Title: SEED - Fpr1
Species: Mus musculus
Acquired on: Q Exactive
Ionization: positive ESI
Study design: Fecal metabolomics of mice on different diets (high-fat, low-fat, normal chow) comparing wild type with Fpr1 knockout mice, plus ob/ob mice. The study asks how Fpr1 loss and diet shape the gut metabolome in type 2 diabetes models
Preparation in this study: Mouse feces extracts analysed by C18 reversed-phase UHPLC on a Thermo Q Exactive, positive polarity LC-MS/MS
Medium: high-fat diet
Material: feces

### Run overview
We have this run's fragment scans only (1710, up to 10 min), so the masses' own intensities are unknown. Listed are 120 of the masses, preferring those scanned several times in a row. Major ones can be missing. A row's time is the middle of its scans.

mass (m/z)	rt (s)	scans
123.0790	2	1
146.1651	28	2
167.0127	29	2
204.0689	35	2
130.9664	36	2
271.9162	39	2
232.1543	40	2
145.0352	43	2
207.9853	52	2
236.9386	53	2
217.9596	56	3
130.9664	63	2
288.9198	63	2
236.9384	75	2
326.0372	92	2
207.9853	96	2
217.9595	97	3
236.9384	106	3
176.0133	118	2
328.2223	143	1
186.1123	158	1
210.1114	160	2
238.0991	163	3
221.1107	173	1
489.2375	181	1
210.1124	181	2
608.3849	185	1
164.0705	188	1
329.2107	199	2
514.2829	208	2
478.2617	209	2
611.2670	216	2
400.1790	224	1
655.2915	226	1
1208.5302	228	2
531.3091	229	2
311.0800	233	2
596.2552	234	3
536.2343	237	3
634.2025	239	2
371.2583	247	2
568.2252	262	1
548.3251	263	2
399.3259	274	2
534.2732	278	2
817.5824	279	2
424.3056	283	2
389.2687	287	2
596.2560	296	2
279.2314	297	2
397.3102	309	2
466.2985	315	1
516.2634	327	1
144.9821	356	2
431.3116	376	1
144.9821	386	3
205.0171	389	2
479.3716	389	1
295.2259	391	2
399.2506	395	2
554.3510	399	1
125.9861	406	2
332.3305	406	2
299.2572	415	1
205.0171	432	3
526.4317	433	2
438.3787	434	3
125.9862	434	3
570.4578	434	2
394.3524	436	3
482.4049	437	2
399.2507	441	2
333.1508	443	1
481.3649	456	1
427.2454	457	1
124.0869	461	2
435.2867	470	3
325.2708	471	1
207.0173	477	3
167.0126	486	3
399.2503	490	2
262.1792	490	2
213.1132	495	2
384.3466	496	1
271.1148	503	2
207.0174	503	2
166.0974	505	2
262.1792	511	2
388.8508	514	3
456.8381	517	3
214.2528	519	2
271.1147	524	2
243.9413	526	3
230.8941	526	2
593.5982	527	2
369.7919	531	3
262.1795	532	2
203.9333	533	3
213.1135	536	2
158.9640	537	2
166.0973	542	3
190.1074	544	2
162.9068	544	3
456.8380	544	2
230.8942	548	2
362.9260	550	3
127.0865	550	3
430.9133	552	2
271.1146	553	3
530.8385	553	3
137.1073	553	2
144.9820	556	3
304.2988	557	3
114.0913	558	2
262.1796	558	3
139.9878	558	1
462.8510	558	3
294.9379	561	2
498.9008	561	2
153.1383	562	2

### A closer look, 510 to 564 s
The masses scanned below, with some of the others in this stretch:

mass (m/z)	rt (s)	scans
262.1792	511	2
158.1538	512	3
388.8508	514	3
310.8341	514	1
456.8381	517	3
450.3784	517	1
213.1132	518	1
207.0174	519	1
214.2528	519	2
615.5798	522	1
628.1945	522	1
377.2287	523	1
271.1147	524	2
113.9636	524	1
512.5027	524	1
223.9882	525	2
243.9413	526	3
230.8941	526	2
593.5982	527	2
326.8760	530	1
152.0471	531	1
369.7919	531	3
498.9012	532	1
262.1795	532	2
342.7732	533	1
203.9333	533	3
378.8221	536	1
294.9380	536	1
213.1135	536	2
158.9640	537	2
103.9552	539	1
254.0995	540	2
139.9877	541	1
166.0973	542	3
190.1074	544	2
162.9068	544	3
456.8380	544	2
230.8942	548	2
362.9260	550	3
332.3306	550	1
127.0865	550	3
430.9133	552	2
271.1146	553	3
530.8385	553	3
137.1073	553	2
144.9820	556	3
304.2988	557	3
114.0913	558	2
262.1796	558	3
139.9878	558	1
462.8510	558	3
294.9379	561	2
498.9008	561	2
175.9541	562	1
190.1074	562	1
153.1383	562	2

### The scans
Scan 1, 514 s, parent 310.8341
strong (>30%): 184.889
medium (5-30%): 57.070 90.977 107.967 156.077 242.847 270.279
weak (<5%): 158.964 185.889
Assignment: Reads as inorganic or metal-containing ion.

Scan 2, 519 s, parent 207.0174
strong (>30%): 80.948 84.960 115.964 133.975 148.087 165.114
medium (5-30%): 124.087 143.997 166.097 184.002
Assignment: Unknown.

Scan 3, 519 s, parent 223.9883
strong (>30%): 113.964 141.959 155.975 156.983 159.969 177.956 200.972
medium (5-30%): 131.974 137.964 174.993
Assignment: Reads as inorganic or metal-containing ion.

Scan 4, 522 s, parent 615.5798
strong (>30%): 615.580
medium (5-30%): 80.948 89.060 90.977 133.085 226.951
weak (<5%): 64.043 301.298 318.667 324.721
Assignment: Composition C38H76N2NaO2+; not identified further. Another ion of the same compound would help confirm this.

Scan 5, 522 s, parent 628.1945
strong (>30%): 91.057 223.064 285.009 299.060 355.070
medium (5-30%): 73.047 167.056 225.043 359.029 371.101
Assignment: Reads as siloxane background ion.

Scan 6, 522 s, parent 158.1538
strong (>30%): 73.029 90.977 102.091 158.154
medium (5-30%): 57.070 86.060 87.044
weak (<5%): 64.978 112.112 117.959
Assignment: Ion formula probably C9H20NO+.

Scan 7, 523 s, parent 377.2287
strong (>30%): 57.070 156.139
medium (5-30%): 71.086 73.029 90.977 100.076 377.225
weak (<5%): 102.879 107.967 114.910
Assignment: Formula candidates: C17H33N2O7+, score 0.53. Assuming C17H33N2O7+: assigned ions: 156.139 C9H18NO+, 100.076 C5H10NO+, 73.029 C3H5O2+, 71.086 C5H11+, 57.070 C4H9+.

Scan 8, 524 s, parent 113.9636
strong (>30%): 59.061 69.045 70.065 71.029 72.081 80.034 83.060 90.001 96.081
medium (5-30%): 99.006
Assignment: Likely iron adduct ion: FeC2H4NO+. A better scan would help confirm this.

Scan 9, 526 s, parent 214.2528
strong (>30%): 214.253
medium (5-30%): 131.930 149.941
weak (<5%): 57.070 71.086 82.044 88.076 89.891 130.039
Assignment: Ion formula probably C14H32N+.

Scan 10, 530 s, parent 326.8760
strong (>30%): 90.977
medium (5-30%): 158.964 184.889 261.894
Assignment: Likely salt cluster ion: C2H6O6Cl2Na4K+.

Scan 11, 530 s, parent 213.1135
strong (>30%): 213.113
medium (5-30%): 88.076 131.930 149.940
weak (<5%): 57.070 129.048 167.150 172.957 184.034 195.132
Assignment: Ion formula probably C12H13N4+. A better scan would help confirm this.

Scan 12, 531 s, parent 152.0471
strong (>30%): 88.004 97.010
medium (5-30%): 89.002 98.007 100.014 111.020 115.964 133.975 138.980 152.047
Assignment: Ion formula probably C6H11KNO+. Another ion of the same compound would help confirm this. Much of the strong signal is not assigned to this ion.

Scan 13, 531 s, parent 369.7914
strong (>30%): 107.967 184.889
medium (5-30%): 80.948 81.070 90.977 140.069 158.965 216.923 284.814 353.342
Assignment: Reads as inorganic or metal-containing ion.

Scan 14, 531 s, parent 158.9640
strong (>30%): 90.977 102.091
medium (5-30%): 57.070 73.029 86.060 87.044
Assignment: Reads as salt cluster ion. A better scan would help confirm this.

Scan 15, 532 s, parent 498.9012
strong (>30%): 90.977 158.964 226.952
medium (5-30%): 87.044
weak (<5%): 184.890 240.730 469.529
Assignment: Reads as salt cluster ion.

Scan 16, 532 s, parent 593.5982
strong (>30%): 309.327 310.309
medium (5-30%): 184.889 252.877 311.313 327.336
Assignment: Ion formula probably C38H77N2O2+. The call may need more than this one scan.

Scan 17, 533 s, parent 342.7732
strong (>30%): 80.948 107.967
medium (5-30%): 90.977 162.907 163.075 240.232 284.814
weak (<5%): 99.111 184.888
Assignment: Reads as inorganic or metal-containing ion.

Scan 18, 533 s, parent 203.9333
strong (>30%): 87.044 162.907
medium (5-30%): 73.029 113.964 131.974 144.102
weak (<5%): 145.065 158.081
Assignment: Unassigned.

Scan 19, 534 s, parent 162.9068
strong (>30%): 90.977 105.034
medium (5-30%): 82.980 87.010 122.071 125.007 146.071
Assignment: Reads as inorganic or metal-containing ion. A better scan would help confirm this.

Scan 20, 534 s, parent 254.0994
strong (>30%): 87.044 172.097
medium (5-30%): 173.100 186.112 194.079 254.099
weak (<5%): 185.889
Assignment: Tentatively 2-[acetyl(2-acetyloxyethyl)amino]ethyl acetate, CC(=O)OCCN(CCOC(C)=O)C(C)=O (C10H17NO5, [M+Na]+).
Peak assignments: 87.044 = C4H7O2+; 172.097 = C8H14NO3+ (loss of C2H3NaO2); 186.112 = C9H16NO3+ (loss of CHNaO2); 194.079 = C8H13NNaO3+ (loss of C2H4O2); 254.099 = C10H17NNaO5+ (precursor)
Ranked candidates for C10H17NO5 [M+Na]+: 2-[acetyl(2-acetyloxyethyl)amino]ethyl acetate, CC(=O)OCCN(CCOC(C)=O)C(C)=O, p=0.65; not listed, p=0.35

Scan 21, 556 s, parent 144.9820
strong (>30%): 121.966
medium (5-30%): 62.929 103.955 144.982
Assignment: Reads as inorganic or metal-containing ion.

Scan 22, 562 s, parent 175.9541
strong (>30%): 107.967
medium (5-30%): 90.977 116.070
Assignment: Reads as inorganic or metal-containing ion.

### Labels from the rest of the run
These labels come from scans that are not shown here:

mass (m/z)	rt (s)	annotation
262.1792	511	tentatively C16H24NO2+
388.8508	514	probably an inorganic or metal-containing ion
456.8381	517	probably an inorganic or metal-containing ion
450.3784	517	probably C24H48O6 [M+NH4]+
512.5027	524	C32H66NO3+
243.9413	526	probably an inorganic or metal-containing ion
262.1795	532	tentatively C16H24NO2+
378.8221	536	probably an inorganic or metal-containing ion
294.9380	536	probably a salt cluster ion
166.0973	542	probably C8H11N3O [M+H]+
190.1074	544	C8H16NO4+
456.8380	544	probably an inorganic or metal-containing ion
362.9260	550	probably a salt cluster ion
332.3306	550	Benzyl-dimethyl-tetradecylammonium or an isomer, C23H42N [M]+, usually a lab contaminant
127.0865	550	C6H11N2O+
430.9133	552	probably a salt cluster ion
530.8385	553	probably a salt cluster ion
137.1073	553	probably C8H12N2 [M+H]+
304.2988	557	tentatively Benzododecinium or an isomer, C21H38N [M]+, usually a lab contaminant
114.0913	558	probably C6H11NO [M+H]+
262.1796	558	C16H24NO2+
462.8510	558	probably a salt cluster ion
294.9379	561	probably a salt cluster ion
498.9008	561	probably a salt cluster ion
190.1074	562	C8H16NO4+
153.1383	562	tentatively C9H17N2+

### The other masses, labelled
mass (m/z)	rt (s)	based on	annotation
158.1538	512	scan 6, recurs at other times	tentatively C9H20NO+ (perhaps background, or a peak's tail)
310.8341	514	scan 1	probably an inorganic or metal-containing ion
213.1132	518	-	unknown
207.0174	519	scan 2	unknown
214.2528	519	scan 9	tentatively C14H32N+
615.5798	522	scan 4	probably C38H76N2NaO2+
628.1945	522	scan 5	probably a siloxane background ion
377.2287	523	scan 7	unknown
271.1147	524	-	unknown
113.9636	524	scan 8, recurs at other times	probably an iron adduct ion (perhaps background, or a peak's tail)
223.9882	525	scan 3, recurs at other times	probably an inorganic or metal-containing ion (perhaps background, or a peak's tail)
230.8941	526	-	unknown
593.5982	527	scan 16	tentatively C38H77N2O2+
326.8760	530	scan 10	probably a salt cluster ion
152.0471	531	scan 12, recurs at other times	tentatively C6H11KNO+ (the spectrum may be mixed) (perhaps background, or a peak's tail)
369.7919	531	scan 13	probably an inorganic or metal-containing ion
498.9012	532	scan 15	probably a salt cluster ion
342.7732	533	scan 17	probably an inorganic or metal-containing ion
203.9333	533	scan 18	unknown
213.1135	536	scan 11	tentatively C12H13N4+
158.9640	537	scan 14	probably a salt cluster ion
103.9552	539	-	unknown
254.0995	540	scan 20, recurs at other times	tentatively 2-[acetyl(2-acetyloxyethyl)amino]ethyl acetate, C10H17NO5 [M+Na]+, usually a lab contaminant (perhaps background, or a peak's tail)
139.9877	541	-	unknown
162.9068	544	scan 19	probably an inorganic or metal-containing ion
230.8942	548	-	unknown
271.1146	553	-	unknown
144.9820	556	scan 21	probably an inorganic or metal-containing ion
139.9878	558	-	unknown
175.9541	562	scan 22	probably an inorganic or metal-containing ion